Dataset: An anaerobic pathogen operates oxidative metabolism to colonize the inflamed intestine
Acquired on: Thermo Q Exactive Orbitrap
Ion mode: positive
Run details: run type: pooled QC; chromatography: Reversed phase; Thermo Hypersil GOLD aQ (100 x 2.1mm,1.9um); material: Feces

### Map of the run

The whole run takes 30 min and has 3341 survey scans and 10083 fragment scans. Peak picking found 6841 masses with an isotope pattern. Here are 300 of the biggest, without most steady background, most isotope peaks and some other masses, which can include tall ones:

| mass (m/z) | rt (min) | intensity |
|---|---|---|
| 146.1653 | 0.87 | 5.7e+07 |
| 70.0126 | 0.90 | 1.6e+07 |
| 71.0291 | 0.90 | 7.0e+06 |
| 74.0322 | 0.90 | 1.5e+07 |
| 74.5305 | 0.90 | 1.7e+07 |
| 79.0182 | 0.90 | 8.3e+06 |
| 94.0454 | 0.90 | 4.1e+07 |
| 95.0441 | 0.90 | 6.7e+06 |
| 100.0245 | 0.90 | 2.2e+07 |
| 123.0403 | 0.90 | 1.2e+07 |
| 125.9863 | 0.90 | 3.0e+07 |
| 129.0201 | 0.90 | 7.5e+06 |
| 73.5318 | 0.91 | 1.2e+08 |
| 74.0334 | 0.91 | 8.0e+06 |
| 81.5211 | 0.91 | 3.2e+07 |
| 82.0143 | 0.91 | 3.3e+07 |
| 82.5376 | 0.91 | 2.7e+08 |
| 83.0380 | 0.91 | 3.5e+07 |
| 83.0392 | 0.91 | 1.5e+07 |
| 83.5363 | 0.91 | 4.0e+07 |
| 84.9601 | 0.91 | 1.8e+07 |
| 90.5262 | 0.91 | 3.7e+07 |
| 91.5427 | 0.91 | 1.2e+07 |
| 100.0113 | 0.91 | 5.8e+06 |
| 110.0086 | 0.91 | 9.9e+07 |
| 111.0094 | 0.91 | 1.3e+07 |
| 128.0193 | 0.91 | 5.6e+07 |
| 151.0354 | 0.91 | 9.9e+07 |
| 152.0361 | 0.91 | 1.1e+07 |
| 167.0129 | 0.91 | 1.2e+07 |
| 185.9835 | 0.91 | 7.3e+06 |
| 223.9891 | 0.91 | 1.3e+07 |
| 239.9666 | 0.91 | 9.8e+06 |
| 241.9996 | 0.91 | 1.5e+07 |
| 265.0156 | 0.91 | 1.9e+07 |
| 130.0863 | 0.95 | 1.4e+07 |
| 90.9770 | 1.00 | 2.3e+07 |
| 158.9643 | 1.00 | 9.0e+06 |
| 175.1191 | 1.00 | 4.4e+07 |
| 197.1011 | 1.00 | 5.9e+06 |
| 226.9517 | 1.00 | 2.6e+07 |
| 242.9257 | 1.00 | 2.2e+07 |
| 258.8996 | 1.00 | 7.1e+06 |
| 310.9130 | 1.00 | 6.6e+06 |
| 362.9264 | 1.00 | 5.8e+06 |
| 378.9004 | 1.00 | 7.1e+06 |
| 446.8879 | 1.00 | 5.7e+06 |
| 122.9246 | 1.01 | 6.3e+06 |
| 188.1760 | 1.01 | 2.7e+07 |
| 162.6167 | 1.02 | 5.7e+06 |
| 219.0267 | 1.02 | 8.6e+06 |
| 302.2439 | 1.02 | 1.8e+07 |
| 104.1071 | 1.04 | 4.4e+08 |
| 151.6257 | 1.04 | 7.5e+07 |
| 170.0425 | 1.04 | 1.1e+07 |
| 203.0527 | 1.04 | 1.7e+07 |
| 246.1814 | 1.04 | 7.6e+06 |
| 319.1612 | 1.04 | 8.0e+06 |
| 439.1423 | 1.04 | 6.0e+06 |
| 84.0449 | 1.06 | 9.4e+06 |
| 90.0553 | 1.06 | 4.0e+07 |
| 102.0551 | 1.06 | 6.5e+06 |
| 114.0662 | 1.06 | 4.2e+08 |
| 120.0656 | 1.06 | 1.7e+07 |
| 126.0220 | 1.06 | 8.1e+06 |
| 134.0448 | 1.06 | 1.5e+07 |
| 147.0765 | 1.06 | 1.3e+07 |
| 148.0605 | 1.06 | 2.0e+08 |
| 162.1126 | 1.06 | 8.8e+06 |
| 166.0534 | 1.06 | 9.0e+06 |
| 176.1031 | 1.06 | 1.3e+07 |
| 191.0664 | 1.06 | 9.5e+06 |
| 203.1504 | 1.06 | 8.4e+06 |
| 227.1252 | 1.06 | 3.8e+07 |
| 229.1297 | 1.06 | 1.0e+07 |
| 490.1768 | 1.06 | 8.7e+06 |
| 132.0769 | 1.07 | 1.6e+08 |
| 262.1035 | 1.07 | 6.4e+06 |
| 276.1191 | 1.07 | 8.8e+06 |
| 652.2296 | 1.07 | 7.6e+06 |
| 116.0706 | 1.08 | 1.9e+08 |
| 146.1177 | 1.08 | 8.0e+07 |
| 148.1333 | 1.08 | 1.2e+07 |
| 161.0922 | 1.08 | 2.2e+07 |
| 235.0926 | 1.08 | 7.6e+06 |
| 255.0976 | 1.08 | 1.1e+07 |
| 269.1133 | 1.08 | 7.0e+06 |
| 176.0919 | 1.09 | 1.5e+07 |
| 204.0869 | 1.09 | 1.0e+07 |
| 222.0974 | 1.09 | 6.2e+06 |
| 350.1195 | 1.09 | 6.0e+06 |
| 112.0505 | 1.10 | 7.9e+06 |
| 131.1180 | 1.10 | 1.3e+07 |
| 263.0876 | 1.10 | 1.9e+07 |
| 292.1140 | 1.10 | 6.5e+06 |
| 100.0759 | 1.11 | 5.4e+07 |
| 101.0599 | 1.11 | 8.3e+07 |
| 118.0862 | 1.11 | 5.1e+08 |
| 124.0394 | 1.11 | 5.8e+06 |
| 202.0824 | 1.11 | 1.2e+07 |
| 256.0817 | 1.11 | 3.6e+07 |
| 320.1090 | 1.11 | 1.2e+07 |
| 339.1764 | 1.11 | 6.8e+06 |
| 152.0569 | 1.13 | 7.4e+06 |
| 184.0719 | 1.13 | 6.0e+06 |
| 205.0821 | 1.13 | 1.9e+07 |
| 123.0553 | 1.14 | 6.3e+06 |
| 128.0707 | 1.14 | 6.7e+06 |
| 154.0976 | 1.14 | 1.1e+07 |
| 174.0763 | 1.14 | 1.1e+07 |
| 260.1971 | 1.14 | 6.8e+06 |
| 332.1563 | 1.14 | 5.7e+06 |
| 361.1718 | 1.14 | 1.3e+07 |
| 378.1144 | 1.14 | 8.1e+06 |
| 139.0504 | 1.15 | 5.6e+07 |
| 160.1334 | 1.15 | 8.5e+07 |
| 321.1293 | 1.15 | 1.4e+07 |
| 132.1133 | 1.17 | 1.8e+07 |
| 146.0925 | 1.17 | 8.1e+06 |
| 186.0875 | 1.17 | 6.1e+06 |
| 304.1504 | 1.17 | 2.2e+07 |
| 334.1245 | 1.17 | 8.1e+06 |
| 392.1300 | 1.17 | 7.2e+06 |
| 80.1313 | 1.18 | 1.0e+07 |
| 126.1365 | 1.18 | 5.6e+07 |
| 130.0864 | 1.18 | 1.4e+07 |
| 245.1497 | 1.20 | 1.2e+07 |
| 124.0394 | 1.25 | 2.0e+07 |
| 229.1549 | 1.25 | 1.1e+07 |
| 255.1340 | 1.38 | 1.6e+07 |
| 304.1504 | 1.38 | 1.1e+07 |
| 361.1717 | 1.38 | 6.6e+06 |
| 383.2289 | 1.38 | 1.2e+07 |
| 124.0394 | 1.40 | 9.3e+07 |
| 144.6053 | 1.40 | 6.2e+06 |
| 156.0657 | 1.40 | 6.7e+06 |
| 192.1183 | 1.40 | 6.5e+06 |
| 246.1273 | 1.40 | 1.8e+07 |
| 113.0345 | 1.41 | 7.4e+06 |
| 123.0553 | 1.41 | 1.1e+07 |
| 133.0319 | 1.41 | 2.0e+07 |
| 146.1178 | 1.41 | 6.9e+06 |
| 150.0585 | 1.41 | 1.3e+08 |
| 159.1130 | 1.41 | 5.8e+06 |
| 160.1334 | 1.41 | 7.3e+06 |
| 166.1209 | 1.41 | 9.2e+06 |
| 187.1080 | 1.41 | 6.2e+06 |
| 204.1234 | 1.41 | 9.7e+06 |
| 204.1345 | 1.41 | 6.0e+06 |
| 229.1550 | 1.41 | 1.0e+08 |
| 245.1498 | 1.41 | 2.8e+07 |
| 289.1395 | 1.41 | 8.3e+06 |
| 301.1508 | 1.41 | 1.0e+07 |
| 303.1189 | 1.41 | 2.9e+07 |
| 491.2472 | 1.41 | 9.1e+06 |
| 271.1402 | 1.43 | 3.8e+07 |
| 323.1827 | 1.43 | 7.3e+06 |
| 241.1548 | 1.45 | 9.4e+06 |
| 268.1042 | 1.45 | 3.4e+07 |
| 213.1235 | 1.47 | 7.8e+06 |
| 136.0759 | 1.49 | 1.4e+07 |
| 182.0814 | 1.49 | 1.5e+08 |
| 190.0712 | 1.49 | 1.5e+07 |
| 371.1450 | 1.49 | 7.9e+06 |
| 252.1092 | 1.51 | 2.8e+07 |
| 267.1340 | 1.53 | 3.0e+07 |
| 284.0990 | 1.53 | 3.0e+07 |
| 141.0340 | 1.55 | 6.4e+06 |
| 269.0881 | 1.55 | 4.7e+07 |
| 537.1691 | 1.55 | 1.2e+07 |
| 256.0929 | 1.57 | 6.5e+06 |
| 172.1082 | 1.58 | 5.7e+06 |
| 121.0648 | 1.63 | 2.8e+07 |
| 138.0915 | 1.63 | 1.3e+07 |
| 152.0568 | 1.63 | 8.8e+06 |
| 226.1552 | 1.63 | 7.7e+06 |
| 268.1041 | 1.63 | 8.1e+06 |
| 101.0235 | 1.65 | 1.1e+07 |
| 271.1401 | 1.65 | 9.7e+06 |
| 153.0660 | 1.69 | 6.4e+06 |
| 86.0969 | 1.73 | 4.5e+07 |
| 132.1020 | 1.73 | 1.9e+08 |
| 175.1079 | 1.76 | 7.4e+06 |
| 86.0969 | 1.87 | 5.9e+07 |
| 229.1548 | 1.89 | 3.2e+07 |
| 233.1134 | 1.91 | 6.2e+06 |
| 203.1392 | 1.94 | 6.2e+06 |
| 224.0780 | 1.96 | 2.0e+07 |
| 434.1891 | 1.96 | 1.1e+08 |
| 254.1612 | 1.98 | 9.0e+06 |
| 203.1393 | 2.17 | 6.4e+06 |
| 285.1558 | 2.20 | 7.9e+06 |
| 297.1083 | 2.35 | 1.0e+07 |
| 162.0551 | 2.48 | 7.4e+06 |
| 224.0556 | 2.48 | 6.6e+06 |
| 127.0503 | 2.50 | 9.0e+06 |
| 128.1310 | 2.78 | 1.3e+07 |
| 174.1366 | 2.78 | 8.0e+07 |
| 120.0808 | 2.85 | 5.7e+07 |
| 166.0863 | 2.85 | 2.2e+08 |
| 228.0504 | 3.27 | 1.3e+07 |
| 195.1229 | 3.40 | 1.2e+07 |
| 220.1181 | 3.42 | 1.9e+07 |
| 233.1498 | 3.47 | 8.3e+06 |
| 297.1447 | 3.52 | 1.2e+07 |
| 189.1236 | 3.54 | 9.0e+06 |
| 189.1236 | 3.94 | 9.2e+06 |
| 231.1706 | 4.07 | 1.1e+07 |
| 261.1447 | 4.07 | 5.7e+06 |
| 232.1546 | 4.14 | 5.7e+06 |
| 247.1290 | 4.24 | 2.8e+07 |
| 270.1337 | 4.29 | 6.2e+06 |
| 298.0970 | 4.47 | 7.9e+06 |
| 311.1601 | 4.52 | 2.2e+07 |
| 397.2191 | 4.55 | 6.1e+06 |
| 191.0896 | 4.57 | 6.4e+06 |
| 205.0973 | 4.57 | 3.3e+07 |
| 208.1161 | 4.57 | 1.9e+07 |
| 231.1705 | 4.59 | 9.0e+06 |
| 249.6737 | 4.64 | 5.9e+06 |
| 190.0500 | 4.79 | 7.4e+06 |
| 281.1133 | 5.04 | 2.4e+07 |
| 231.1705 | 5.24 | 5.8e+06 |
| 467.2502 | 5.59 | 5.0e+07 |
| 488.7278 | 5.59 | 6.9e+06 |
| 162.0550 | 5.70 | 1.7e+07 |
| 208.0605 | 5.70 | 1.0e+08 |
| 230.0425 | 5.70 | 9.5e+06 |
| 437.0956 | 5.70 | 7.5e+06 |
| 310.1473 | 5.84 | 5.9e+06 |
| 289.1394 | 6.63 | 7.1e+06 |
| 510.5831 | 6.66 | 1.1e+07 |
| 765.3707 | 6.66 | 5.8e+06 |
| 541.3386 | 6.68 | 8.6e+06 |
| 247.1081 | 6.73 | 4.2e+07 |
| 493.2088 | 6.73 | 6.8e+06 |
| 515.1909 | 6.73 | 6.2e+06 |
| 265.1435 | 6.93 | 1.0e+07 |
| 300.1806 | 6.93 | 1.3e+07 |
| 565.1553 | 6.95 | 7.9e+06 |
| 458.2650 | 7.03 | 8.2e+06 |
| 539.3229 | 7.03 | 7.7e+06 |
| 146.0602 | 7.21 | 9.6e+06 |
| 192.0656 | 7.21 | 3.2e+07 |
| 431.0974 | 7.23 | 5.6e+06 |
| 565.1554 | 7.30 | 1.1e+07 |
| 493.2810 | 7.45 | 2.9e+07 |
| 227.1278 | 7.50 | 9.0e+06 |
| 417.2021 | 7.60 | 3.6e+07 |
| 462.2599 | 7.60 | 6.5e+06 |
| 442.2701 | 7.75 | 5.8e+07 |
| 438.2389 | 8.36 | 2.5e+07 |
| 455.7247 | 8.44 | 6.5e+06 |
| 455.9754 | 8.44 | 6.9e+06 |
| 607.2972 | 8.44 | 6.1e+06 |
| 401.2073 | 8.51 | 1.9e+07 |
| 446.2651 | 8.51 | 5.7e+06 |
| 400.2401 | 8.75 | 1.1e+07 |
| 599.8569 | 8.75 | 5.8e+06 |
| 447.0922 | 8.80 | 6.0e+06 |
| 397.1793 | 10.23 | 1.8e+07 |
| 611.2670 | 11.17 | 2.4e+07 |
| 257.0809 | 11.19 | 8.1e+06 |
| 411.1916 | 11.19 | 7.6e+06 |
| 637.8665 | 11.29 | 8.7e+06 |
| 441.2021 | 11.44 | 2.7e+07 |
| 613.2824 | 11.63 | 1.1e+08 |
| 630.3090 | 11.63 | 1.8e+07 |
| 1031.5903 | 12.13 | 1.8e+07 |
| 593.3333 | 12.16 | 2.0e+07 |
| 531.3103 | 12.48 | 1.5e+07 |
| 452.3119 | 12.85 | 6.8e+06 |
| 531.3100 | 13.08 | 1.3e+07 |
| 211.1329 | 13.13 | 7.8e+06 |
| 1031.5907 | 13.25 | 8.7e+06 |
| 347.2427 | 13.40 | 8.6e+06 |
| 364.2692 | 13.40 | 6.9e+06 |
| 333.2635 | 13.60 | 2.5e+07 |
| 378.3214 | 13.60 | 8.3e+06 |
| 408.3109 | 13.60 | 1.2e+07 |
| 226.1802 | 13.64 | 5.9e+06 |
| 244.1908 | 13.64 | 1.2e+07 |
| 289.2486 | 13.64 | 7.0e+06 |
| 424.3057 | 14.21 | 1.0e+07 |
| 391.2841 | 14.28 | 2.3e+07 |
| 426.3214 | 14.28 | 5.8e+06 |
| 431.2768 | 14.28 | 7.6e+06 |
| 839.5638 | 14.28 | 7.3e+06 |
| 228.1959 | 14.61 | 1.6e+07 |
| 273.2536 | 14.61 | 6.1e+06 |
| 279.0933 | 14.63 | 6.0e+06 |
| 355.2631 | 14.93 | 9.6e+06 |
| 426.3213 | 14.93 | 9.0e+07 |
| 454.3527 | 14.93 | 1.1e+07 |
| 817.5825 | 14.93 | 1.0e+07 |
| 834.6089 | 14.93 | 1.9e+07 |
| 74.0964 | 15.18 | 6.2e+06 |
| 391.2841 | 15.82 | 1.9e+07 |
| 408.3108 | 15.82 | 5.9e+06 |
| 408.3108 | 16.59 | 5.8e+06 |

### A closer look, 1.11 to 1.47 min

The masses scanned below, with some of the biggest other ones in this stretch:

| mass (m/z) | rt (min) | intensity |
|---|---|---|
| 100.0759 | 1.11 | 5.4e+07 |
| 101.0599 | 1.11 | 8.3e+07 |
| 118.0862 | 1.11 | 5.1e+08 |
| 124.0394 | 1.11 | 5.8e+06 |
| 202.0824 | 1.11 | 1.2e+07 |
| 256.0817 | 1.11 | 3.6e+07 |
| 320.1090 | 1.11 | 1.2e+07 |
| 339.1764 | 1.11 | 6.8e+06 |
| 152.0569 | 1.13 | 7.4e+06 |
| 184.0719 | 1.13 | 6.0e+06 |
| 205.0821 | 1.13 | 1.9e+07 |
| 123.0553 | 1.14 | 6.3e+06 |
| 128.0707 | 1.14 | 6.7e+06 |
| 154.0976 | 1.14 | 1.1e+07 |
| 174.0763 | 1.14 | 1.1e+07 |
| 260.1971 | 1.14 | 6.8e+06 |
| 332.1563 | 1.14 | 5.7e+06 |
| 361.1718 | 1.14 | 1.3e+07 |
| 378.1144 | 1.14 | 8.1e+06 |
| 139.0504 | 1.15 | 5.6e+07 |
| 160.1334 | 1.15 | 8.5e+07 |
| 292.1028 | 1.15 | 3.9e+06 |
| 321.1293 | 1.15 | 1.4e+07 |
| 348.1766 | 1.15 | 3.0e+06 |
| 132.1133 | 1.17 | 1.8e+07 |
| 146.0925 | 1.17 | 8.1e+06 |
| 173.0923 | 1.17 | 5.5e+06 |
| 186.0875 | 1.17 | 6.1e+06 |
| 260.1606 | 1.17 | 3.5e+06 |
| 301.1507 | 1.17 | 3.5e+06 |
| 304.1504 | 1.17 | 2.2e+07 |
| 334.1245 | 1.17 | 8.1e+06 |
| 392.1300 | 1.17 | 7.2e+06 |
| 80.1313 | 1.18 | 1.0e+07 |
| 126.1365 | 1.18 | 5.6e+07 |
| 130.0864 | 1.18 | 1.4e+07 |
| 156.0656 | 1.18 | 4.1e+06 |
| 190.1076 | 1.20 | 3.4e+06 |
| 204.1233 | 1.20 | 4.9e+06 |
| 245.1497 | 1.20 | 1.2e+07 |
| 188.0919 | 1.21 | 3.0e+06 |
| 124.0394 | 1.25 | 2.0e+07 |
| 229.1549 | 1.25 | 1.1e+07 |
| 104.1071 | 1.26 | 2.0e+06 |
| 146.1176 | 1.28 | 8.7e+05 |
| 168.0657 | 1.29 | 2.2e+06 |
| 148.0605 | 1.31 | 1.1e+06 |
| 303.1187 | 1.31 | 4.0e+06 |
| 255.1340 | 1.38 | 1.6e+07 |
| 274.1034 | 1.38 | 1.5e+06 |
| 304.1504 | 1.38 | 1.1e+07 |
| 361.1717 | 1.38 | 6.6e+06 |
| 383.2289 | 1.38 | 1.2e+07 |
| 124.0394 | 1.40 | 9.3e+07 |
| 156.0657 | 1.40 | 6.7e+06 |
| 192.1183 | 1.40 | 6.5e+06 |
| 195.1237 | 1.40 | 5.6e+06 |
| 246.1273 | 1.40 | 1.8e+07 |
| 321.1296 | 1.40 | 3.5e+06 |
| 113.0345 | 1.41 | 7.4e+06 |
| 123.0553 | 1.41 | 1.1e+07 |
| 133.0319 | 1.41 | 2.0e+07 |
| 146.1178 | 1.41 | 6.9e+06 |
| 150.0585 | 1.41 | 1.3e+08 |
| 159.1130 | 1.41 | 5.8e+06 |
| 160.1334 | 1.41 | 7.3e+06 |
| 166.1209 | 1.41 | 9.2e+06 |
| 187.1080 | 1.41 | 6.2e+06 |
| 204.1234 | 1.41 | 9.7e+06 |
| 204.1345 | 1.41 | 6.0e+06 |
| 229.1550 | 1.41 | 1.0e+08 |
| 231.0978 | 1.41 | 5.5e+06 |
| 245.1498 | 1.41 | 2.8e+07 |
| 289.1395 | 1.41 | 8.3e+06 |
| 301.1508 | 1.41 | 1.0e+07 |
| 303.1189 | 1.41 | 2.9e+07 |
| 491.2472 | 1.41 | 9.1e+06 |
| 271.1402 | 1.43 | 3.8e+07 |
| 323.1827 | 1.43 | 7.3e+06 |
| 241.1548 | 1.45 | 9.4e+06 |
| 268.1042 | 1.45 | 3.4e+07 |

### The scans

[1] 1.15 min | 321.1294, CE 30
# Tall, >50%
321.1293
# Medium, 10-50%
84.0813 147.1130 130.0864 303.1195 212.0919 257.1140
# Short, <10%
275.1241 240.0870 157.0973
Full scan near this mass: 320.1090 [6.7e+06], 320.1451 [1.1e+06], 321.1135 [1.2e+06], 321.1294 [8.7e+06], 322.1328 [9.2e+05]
Likely formula C12H20N2O8 ([M+H]+, ion C12H21N2O8+). Class: Carboxylic acids and derivatives.
Fragment ions: m/z 84.0813 C5H10N+ | m/z 130.0864 C6H12NO2+ | m/z 147.1130 C6H15N2O2+ | m/z 157.0973 C7H13N2O2+ | m/z 212.0919 C10H14NO4+ | m/z 240.0870 C11H14NO5+ | m/z 257.1140 C11H17N2O5+ | m/z 275.1241 C11H19N2O6+ | m/z 303.1195 C12H19N2O7+ | m/z 321.1293 precursor
Chance of each structure for C12H20N2O8 [M+H]+: NC(CCCCNC(=O)C(O)(CC(=O)O)CC(=O)O)C(=O)O 16% | NCCCCC(NC(=O)C(O)(CC(=O)O)CC(=O)O)C(=O)O (in silico) 3% | NCCCCC(N)C(=O)OC(=O)CC(O)(CC(=O)O)C(=O)O 3% | NC(CCCCNC(=O)CC(O)(CC(=O)O)C(=O)O)C(=O)O (in silico) 3% | none of these 75%

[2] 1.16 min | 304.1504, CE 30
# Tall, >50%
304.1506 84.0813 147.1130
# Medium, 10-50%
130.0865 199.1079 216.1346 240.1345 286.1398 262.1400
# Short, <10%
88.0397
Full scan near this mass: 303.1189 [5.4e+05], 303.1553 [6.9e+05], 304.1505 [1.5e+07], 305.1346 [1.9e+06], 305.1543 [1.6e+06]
Likely formula C12H21N3O6 ([M+H]+, ion C12H22N3O6+). Class: Carboxylic acids and derivatives.
Fragment ions: m/z 84.0813 C5H10N+ | m/z 88.0397 C3H6NO2+ | m/z 130.0865 C6H12NO2+ | m/z 147.1130 C6H15N2O2+ | m/z 199.1079 C9H15N2O3+ | m/z 216.1346 C9H18N3O3+ | m/z 240.1345 C11H18N3O3+ | m/z 262.1400 C10H20N3O5+ | m/z 286.1398 C12H20N3O5+ | m/z 304.1506 precursor

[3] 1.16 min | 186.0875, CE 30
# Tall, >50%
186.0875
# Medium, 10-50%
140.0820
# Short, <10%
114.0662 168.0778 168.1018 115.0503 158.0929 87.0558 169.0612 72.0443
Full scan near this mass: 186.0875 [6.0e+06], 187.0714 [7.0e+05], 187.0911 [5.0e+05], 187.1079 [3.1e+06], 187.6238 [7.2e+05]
The ion is C7H12N3O3+.
Fragment ions: m/z 72.0443 C3H6NO+ | m/z 87.0558 C3H7N2O+ | m/z 114.0662 C4H8N3O+ | m/z 115.0503 C4H7N2O2+ | m/z 140.0820 C6H10N3O+ | m/z 158.0929 C6H12N3O2+ | m/z 168.0778 C7H10N3O2+ | m/z 169.0612 C7H9N2O3+ | m/z 186.0875 precursor

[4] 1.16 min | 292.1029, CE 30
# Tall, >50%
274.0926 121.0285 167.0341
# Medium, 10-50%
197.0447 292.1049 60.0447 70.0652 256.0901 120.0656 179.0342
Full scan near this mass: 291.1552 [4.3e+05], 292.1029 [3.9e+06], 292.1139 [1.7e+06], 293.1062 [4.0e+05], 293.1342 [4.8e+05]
The ion is C11H18NO8+.
Fragment ions: m/z 60.0447 C2H6NO+ | m/z 70.0652 C4H8N+ | m/z 120.0656 C4H10NO3+ | m/z 121.0285 C7H5O2+ | m/z 167.0341 C8H7O4+ | m/z 179.0342 C9H7O4+ | m/z 197.0447 C9H9O5+ | m/z 274.0926 C11H16NO7+ | m/z 292.1049 precursor

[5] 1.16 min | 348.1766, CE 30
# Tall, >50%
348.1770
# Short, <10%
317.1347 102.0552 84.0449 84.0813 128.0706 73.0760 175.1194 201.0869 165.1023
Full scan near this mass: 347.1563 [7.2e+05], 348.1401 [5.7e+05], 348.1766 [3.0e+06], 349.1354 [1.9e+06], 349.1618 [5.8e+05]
Ion formula probably C14H26N3O7+.
Fragment ions: m/z 73.0760 C3H9N2+ | m/z 84.0449 C4H6NO+ | m/z 84.0813 C5H10N+ | m/z 102.0552 C4H8NO2+ | m/z 128.0706 C6H10NO2+ | m/z 165.1023 C9H13N2O+ | m/z 201.0869 C8H13N2O4+ | m/z 317.1347 C13H21N2O7+ | m/z 348.1770 precursor

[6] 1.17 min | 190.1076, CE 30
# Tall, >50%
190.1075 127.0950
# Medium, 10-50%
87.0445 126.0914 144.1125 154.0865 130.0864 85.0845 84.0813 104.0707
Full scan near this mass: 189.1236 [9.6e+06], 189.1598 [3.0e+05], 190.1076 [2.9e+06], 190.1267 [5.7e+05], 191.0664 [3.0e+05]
The ion is C8H16NO4+. Class: Carboxylic acids and derivatives.
Fragment ions: m/z 84.0813 C5H10N+ | m/z 87.0445 C4H7O2+ | m/z 104.0707 C4H10NO2+ | m/z 126.0914 C7H12NO+ | m/z 130.0864 C6H12NO2+ | m/z 154.0865 C8H12NO2+ | m/z 190.1075 precursor

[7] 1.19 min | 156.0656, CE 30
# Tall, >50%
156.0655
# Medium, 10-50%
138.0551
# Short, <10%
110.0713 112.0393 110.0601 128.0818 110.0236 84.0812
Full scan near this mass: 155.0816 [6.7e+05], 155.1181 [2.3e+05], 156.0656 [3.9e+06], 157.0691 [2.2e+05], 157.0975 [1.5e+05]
The ion is C7H10NO3+.
Fragment ions: m/z 138.0551 C7H8NO2+ | m/z 156.0655 precursor

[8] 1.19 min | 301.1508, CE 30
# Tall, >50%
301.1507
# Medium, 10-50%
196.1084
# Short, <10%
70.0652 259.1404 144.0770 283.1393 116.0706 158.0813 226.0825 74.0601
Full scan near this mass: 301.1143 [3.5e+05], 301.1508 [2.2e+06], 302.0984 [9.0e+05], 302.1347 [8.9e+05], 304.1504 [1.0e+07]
Likely formula C12H20N4O5 ([M+H]+, ion C12H21N4O5+). Class: Carboxylic acids and derivatives.
Fragment ions: m/z 70.0652 C4H8N+ | m/z 74.0601 C3H8NO+ | m/z 116.0706 C5H10NO2+ | m/z 144.0770 C5H10N3O2+ | m/z 158.0813 C7H12NO3+ | m/z 196.1084 C9H14N3O2+ | m/z 226.0825 C9H12N3O4+ | m/z 259.1404 C10H19N4O4+ | m/z 301.1507 precursor
Chance of each structure for C12H20N4O5 [M+H]+: CC(=O)NC(CCCN=C1NC(=O)C(C)(CO)N1)C(=O)O (in silico) 15% | none of these 85%

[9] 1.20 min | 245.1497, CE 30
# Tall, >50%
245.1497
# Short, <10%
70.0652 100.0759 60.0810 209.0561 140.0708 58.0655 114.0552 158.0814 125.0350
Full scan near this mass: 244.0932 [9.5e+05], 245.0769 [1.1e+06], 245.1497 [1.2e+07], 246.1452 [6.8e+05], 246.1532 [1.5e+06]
The ion is C11H21N2O4+.
Fragment ions: m/z 58.0655 C3H8N+ | m/z 60.0810 C3H10N+ | m/z 70.0652 C4H8N+ | m/z 100.0759 C5H10NO+ | m/z 114.0552 C5H8NO2+ | m/z 125.0350 C5H5N2O2+ | m/z 140.0708 C7H10NO2+ | m/z 158.0814 C7H12NO3+ | m/z 245.1497 precursor

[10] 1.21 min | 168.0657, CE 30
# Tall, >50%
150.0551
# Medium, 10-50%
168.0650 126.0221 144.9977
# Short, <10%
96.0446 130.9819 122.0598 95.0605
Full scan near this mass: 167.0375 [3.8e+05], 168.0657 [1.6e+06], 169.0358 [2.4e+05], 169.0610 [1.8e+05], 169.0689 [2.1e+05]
The ion is C8H10NO3+.
Fragment ions: m/z 96.0446 C5H6NO+ | m/z 150.0551 C8H8NO2+ | m/z 168.0650 precursor

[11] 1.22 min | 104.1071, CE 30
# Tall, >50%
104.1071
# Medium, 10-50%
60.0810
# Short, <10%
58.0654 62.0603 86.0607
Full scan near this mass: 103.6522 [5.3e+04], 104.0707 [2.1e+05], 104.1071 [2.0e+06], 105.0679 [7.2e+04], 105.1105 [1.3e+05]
[M]+ of C5H14NO: Choline, C[N+](C)(C)CCO. Class: Organonitrogen compounds.
Fragment ions: m/z 58.0654 C3H8N+ dimethyliminium | m/z 60.0810 C3H10N+ protonated trimethylamine | m/z 62.0603 C2H8NO+ | m/z 104.1071 precursor
Chance of each structure for C5H14NO [M]+: Choline, C[N+](C)(C)CCO 93% | none of these 7%

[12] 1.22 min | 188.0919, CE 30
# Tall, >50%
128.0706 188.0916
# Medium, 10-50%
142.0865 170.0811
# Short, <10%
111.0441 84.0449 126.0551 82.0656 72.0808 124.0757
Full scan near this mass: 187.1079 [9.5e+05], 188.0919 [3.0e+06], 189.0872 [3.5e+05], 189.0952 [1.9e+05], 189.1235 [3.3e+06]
The ion is C8H14NO4+.
Fragment ions: m/z 72.0808 C4H10N+ | m/z 82.0656 C5H8N+ | m/z 84.0449 C4H6NO+ | m/z 111.0441 C6H7O2+ | m/z 124.0757 C7H10NO+ | m/z 126.0551 C6H8NO2+ | m/z 128.0706 C6H10NO2+ | m/z 142.0865 C7H12NO2+ | m/z 170.0811 C8H12NO3+ | m/z 188.0916 precursor

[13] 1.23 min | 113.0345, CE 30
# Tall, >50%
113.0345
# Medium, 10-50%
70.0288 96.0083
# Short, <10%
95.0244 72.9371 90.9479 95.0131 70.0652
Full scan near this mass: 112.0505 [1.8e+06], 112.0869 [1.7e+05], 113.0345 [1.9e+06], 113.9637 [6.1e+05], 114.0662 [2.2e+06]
Neutral formula C4H4N2O2 ([M+H]+); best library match Uracil, SMILES O=c1cc[nH]c(=O)[nH]1. Belongs to Diazines.
Fragment ions: m/z 70.0288 C3H4NO+ | m/z 95.0244 C4H3N2O+ | m/z 96.0083 C4H2NO2+ | m/z 113.0345 precursor

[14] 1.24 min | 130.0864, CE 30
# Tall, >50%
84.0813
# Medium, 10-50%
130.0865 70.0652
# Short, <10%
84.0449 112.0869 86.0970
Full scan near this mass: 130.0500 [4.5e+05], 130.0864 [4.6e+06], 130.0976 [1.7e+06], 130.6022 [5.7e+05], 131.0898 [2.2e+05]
Comes out with scan 2, whose fragments include this mass, so it may be a piece broken off in the ion source. Going by this scan only: The ion is C6H12NO2+. Class: Carboxylic acids and derivatives.
Fragment ions: m/z 70.0652 C4H8N+ | m/z 84.0449 C4H6NO+ | m/z 84.0813 C5H10N+ | m/z 86.0970 C5H12N+ | m/z 130.0865 precursor

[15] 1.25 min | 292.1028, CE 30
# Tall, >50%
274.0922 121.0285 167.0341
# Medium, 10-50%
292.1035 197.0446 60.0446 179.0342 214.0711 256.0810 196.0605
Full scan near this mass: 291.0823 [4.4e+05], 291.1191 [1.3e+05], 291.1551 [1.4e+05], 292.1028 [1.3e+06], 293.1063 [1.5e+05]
The ion is C11H18NO8+.
Fragment ions: m/z 60.0446 C2H6NO+ | m/z 121.0285 C7H5O2+ | m/z 167.0341 C8H7O4+ | m/z 179.0342 C9H7O4+ | m/z 196.0605 C9H10NO4+ | m/z 197.0446 C9H9O5+ | m/z 214.0711 C9H12NO5+ | m/z 256.0810 C11H14NO6+ | m/z 274.0922 C11H16NO7+ | m/z 292.1035 precursor

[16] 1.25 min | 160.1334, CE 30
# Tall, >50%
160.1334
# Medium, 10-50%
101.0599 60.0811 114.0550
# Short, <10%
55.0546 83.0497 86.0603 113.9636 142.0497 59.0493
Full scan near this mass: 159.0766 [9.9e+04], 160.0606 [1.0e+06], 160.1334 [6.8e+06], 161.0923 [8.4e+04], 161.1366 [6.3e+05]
The ion is C8H18NO2+.
Fragment ions: m/z 55.0546 C4H7+ | m/z 60.0811 C3H10N+ | m/z 83.0497 C5H7O+ | m/z 86.0603 C4H8NO+ | m/z 101.0599 C5H9O2+ | m/z 160.1334 precursor

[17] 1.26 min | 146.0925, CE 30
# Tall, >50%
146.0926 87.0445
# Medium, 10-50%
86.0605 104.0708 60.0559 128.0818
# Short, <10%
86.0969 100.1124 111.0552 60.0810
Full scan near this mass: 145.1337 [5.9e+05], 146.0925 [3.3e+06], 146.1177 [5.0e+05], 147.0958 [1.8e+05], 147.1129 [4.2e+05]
4-guanidinobutanoic acid, C5H11N3O2, [M+H]+, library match (level 2). SMILES N=C(N)NCCCC(=O)O. Belongs to Organic acids and derivatives / Carboxylic acids and derivatives.
Fragment ions: m/z 86.0605 C4H8NO+ | m/z 87.0445 C4H7O2+ from *CCCC(=O)O | m/z 104.0708 C4H10NO2+ | m/z 111.0552 C5H7N2O+ | m/z 128.0818 C5H10N3O+ | m/z 146.0926 precursor

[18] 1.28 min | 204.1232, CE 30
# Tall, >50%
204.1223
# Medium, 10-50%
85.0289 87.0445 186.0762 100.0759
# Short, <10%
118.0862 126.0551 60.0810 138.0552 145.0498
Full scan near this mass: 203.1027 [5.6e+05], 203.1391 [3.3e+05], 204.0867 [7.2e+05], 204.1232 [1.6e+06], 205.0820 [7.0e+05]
The ion is C9H18NO4+.
Fragment ions: m/z 60.0810 C3H10N+ | m/z 85.0289 C4H5O2+ | m/z 87.0445 C4H7O2+ | m/z 100.0759 C5H10NO+ | m/z 118.0862 C5H12NO2+ | m/z 126.0551 C6H8NO2+ | m/z 138.0552 C7H8NO2+ | m/z 145.0498 C6H9O4+ | m/z 204.1223 precursor
Chance of each structure for C9H18NO4 [M]+: Acetylcarnitine, CC(=O)OC(CC(=O)O)C[N+](C)(C)C 17% | [(2R)-4-acetyloxy-2-hydroxy-4-oxobutyl]-trimethylazanium, CC(=O)OC(=O)CC(O)C[N+](C)(C)C 4% | none of these 79%

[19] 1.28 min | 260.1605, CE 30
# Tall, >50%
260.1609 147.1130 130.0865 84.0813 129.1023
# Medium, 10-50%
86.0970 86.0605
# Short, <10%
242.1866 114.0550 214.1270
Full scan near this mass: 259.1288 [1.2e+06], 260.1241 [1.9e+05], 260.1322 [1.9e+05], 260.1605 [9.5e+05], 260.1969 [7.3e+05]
Likely formula C11H21N3O4 ([M+H]+, ion C11H22N3O4+). Class: Carboxylic acids and derivatives.
Fragment ions: m/z 84.0813 C5H10N+ | m/z 86.0605 C4H8NO+ | m/z 86.0970 C5H12N+ | m/z 114.0550 C5H8NO2+ | m/z 129.1023 C6H13N2O+ | m/z 130.0865 C6H12NO2+ | m/z 147.1130 C6H15N2O2+ | m/z 260.1609 precursor
Chance of each structure for C11H21N3O4 [M+H]+: CC(=O)NC(C)C(=O)NC(CCCCN)C(=O)O (in silico) 16% | none of these 84%

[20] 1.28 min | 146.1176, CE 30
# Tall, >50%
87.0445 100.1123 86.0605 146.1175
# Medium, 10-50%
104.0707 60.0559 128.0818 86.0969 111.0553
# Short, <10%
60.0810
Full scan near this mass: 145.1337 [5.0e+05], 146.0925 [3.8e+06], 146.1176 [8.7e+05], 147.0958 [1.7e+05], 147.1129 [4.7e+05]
The ion is C7H16NO2+.
Fragment ions: m/z 60.0810 C3H10N+ | m/z 86.0605 C4H8NO+ | m/z 86.0969 C5H12N+ | m/z 87.0445 C4H7O2+ | m/z 100.1123 C6H14N+ | m/z 104.0707 C4H10NO2+ | m/z 146.1175 precursor

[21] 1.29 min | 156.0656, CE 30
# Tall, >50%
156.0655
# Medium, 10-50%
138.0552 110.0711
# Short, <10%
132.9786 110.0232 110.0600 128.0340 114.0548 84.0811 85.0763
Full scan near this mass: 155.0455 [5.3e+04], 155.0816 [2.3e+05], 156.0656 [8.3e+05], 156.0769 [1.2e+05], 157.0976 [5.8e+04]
The ion is C7H10NO3+.
Fragment ions: m/z 84.0811 C5H10N+ | m/z 110.0232 C5H4NO2+ | m/z 110.0600 C6H8NO+ | m/z 114.0548 C5H8NO2+ | m/z 128.0340 C5H6NO3+ | m/z 138.0552 C7H8NO2+ | m/z 156.0655 precursor

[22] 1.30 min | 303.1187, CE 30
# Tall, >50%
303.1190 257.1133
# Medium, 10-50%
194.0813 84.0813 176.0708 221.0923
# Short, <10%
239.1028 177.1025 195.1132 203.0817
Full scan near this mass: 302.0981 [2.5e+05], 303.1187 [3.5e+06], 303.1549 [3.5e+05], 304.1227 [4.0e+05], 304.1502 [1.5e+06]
The ion is C12H19N2O7+. Class: Carboxylic acids and derivatives.
Fragment ions: m/z 84.0813 C5H10N+ | m/z 176.0708 C10H10NO2+ | m/z 177.1025 C10H13N2O+ | m/z 194.0813 C10H12NO3+ | m/z 195.1132 C10H15N2O2+ | m/z 203.0817 C11H11N2O2+ | m/z 221.0923 C11H13N2O3+ | m/z 239.1028 C11H15N2O4+ | m/z 257.1133 C11H17N2O5+ | m/z 303.1190 precursor

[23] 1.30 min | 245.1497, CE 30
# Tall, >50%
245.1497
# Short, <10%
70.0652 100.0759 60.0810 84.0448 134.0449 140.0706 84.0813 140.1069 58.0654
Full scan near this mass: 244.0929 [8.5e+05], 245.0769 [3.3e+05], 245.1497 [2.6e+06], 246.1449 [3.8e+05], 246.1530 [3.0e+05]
The ion is C11H21N2O4+.
Fragment ions: m/z 58.0654 C3H8N+ | m/z 60.0810 C3H10N+ | m/z 70.0652 C4H8N+ | m/z 84.0448 C4H6NO+ | m/z 84.0813 C5H10N+ | m/z 100.0759 C5H10NO+ | m/z 134.0449 C4H8NO4+ | m/z 140.0706 C7H10NO2+ | m/z 140.1069 C8H14NO+ | m/z 245.1497 precursor

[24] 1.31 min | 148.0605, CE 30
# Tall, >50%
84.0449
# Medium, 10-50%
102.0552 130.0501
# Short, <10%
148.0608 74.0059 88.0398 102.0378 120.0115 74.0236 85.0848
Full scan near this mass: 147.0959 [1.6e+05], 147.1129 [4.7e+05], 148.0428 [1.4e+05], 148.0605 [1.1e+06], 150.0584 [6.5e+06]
Neutral formula C5H9NO4 ([M+H]+); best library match glutamic acid, SMILES NC(CCC(=O)O)C(=O)O. (Organic acids and derivatives > Carboxylic acids and derivatives).
Fragment ions: m/z 84.0449 C4H6NO+ | m/z 102.0552 C4H8NO2+ | m/z 130.0501 C5H8NO3+ | m/z 148.0608 precursor

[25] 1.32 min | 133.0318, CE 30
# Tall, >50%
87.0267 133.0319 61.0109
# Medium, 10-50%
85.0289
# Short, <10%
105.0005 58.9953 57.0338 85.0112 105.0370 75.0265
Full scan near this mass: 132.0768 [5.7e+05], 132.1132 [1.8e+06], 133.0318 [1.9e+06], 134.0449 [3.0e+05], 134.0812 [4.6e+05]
The ion is C5H9O2S+. Class: Lactones.
Fragment ions: m/z 57.0338 C3H5O+ | m/z 58.9953 C2H3S+ | m/z 61.0109 C2H5S+ | m/z 75.0265 C3H7S+ | m/z 85.0112 C4H5S+ | m/z 85.0289 C4H5O2+ | m/z 87.0267 C4H7S+ | m/z 105.0005 C3H5O2S+ | m/z 105.0370 C4H9OS+ | m/z 133.0319 precursor

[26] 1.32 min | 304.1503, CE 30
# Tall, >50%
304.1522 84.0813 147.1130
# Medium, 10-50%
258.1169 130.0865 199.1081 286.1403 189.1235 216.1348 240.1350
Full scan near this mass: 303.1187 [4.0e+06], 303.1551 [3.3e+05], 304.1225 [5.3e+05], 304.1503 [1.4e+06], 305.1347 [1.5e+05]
Likely formula C12H21N3O6 ([M+H]+, ion C12H22N3O6+). Class: Carboxylic acids and derivatives.
Fragment ions: m/z 84.0813 C5H10N+ | m/z 130.0865 C6H12NO2+ | m/z 147.1130 C6H15N2O2+ | m/z 189.1235 C8H17N2O3+ | m/z 199.1081 C9H15N2O3+ | m/z 216.1348 C9H18N3O3+ | m/z 240.1350 C11H18N3O3+ | m/z 286.1403 C12H20N3O5+ | m/z 304.1522 precursor

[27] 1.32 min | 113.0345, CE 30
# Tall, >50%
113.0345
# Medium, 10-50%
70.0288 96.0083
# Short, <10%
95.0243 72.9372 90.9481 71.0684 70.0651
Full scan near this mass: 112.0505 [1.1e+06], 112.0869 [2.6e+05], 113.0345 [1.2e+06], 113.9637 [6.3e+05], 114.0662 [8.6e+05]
Neutral formula C4H4N2O2 ([M+H]+); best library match Uracil, SMILES c1(=O)cc[nH]c(=O)[nH]1. Class: Organoheterocyclic compounds > Diazines.
Fragment ions: m/z 70.0288 C3H4NO+ | m/z 95.0243 C4H3N2O+ | m/z 96.0083 C4H2NO2+ | m/z 113.0345 precursor

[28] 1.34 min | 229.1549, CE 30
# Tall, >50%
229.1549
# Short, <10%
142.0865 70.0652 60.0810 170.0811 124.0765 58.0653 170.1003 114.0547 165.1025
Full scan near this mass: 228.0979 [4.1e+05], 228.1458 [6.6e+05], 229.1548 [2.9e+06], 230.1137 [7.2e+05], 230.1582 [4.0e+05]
The ion is C11H21N2O3+. Class: Carboxylic acids and derivatives. Possibly formed in the source.
Fragment ions: m/z 58.0653 C3H8N+ | m/z 60.0810 C3H10N+ | m/z 70.0652 C4H8N+ | m/z 114.0547 C5H8NO2+ | m/z 124.0765 C7H10NO+ | m/z 142.0865 C7H12NO2+ | m/z 165.1025 C9H13N2O+ | m/z 170.0811 C8H12NO3+ | m/z 229.1549 precursor

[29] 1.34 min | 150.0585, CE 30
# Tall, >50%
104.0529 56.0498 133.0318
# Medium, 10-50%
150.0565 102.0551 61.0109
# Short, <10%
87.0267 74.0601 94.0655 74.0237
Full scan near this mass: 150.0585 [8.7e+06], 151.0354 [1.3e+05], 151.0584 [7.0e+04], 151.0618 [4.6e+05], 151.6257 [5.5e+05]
Putatively Methionine (C5H11NO2S, [M+H]+): CSCCC(N)C(=O)O. Class: Organic acids and derivatives / Carboxylic acids and derivatives.
Fragment ions: m/z 56.0498 C3H6N+ | m/z 61.0109 C2H5S+ | m/z 74.0237 C2H4NO2+ | m/z 74.0601 C3H8NO+ | m/z 87.0267 C4H7S+ | m/z 102.0551 C4H8NO2+ | m/z 104.0529 C4H10NS+ | m/z 133.0318 C5H9O2S+

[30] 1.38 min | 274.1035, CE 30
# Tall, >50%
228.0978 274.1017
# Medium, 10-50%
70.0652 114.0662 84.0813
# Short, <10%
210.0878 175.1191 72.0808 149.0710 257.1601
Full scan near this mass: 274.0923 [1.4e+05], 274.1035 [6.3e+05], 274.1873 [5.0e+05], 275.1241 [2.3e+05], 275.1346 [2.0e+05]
Neutral losses: CH2O2 to 228.0978. Candidate ion formulas, none certain: C10H16N3O6+, score 0.97. Top candidate: [M+H]+ of C10H15N3O6. Assuming C10H16N3O6+: fragments: 228.0978 C9H14N3O4+, 210.0878 C9H12N3O3+, 114.0662 C4H8N3O+, 84.0813 C5H10N+, 70.0652 C4H8N+. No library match. The spectrum may be mixed.

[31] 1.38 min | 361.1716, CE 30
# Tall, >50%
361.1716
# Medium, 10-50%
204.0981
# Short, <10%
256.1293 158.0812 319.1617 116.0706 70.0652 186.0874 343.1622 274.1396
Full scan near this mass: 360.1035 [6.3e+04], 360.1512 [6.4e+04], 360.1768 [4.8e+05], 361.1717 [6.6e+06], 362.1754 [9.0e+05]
Likely formula C14H24N4O7 ([M+H]+, ion C14H25N4O7+). Class: Carboxylic acids and derivatives.
Fragment ions: m/z 70.0652 C4H8N+ | m/z 116.0706 C5H10NO2+ | m/z 158.0812 C7H12NO3+ | m/z 186.0874 C7H12N3O3+ | m/z 204.0981 C7H14N3O4+ | m/z 256.1293 C11H18N3O4+ | m/z 274.1396 C11H20N3O5+ | m/z 319.1617 C12H23N4O6+ | m/z 343.1622 C14H23N4O6+ | m/z 361.1716 precursor
Chance of each structure for C14H24N4O7 [M+H]+: CC(=O)NC(CCCN=C1NC(=O)C(CC(O)C(O)CO)N1)C(=O)O (in silico) 13% | CC(=O)NC(CCCN=C1NC(C)(O)C(O)C(C)(C(=O)O)N1)C(=O)O 7% | none of these 80%

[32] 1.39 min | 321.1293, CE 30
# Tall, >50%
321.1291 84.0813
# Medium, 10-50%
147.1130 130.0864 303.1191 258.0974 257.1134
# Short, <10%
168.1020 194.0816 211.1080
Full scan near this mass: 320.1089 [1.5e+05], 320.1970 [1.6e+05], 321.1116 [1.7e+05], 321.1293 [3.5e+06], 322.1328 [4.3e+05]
Likely formula C12H20N2O8 ([M+H]+, ion C12H21N2O8+). Class: Carboxylic acids and derivatives.
Fragment ions: m/z 84.0813 C5H10N+ | m/z 130.0864 C6H12NO2+ | m/z 147.1130 C6H15N2O2+ | m/z 168.1020 C9H14NO2+ | m/z 194.0816 C10H12NO3+ | m/z 211.1080 C10H15N2O3+ | m/z 257.1134 C11H17N2O5+ | m/z 258.0974 C11H16NO6+ | m/z 303.1191 C12H19N2O7+ | m/z 321.1291 precursor
Chance of each structure for C12H20N2O8 [M+H]+: NC(CCCCNC(=O)C(O)(CC(=O)O)CC(=O)O)C(=O)O 16% | NCCCCC(NC(=O)C(O)(CC(=O)O)CC(=O)O)C(=O)O (in silico) 3% | NCCCCC(N)C(=O)OC(=O)CC(O)(CC(=O)O)C(=O)O 3% | NC(CCCCNC(=O)CC(O)(CC(=O)O)C(=O)O)C(=O)O (in silico) 3% | none of these 75%

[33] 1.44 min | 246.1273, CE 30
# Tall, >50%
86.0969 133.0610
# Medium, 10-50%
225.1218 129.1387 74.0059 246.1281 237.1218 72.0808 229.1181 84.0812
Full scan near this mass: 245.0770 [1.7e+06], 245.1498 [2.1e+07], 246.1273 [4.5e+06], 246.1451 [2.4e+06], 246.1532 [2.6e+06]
Fragments with one fitting formula: 129.1387 C7H17N2+, 86.0969 C5H12N+, 84.0812 C5H10N+, 72.0808 C4H10N+. Often a marker: 86.0969 (leucine or isoleucine immonium); isomers are possible. No formula scored well. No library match. The spectrum may be mixed.

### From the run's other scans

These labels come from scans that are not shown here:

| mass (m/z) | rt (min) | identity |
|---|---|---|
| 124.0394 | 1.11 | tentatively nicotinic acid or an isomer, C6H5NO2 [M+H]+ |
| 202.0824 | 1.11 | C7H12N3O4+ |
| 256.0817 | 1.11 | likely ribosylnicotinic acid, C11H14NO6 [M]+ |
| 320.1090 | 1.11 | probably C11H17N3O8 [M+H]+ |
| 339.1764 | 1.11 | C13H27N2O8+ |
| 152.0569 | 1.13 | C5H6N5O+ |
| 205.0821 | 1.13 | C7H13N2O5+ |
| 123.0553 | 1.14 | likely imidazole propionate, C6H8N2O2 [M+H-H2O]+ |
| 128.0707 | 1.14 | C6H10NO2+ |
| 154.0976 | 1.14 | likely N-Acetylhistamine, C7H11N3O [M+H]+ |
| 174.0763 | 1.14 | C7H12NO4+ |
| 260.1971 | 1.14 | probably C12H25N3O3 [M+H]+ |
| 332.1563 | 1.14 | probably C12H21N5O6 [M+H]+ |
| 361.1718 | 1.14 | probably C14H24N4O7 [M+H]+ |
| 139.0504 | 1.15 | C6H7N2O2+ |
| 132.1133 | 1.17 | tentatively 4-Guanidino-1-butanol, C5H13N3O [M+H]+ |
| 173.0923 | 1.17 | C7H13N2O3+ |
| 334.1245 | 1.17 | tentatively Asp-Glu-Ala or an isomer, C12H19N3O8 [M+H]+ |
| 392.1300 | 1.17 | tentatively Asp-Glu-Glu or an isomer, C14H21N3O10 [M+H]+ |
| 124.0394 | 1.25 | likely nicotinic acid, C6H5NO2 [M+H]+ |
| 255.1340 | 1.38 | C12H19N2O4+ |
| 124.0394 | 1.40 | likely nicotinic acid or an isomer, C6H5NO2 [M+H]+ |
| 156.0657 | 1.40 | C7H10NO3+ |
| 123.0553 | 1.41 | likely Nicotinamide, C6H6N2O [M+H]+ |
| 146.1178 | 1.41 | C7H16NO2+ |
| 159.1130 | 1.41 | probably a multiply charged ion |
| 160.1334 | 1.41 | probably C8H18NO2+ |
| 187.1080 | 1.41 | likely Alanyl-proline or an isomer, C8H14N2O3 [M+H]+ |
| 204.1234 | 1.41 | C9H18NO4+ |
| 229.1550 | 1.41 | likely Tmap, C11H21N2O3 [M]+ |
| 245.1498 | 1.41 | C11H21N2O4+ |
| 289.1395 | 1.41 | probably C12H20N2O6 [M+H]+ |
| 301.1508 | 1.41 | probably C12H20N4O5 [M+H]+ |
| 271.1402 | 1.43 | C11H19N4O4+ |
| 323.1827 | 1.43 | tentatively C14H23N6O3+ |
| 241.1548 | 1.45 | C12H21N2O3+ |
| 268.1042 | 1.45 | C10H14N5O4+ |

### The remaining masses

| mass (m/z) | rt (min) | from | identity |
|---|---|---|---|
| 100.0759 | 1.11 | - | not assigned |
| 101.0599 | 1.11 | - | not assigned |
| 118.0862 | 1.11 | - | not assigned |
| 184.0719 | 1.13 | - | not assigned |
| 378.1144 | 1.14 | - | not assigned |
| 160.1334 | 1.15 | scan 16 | C8H18NO2+ |
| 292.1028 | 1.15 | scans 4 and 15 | C11H18NO8+ |
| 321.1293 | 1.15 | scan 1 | probably C12H20N2O8 [M+H]+ |
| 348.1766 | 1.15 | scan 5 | tentatively C14H26N3O7+ |
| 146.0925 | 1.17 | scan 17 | putatively 4-guanidinobutanoic acid, C5H11N3O2 [M+H]+ |
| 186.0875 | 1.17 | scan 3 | C7H12N3O3+ |
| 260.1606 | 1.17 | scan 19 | probably C11H21N3O4 [M+H]+ |
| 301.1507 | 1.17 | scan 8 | probably C12H20N4O5 [M+H]+ |
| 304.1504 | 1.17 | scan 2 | probably C12H21N3O6 [M+H]+ |
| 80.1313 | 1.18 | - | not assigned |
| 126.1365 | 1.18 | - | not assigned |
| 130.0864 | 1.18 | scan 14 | C6H12NO2+ |
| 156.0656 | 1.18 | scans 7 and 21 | C7H10NO3+ |
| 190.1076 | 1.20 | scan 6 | C8H16NO4+ |
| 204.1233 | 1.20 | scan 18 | C9H18NO4+ |
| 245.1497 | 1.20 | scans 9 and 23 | C11H21N2O4+ |
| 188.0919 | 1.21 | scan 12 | C8H14NO4+ |
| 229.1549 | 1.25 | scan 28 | C11H21N2O3+ |
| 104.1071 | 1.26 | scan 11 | Choline, C5H14NO [M]+ |
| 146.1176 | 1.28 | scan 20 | C7H16NO2+ |
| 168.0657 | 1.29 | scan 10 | C8H10NO3+ |
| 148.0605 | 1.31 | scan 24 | putatively glutamic acid, C5H9NO4 [M+H]+ |
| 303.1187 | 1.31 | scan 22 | C12H19N2O7+ |
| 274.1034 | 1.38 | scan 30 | not assigned |
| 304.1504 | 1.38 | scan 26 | probably C12H21N3O6 [M+H]+ |
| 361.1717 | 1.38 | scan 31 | probably C14H24N4O7 [M+H]+ |
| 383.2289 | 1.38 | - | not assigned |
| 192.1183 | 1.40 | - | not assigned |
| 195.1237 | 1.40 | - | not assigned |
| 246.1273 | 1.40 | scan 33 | not assigned |
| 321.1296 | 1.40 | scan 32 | probably C12H20N2O8 [M+H]+ |
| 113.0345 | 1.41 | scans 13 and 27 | putatively Uracil, C4H4N2O2 [M+H]+ |
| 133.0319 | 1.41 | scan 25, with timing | probably [M+H-NH3]+ of the molecule that gives 150.0585 (putatively Methionine) |
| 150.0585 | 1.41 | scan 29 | putatively Methionine, C5H11NO2S [M+H]+ |
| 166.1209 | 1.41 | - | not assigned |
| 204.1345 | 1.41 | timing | probably [M+NH4]+ of the molecule that gives 187.1080 (likely Alanyl-proline or an isomer) |
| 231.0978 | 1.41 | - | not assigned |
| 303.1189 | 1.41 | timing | probably [M+H-H2O]+ of the molecule that gives 321.1296 (C12H20N2O8) |
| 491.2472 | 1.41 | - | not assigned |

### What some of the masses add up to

- At 1.40 min, 2 masses probably come from one molecule, C12H20N2O8: 321.1296 [M+H]+ and 303.1189 [M+H-H2O]+.
- At 1.41 min, 2 masses probably come from one molecule, putatively Methionine (C5H11NO2S): 150.0585 [M+H]+ and 133.0319 [M+H-NH3]+.
- At 1.41 min, 2 masses probably come from one molecule, likely Alanyl-proline or an isomer (C8H14N2O3): 187.1080 [M+H]+ and 204.1345 [M+NH4]+.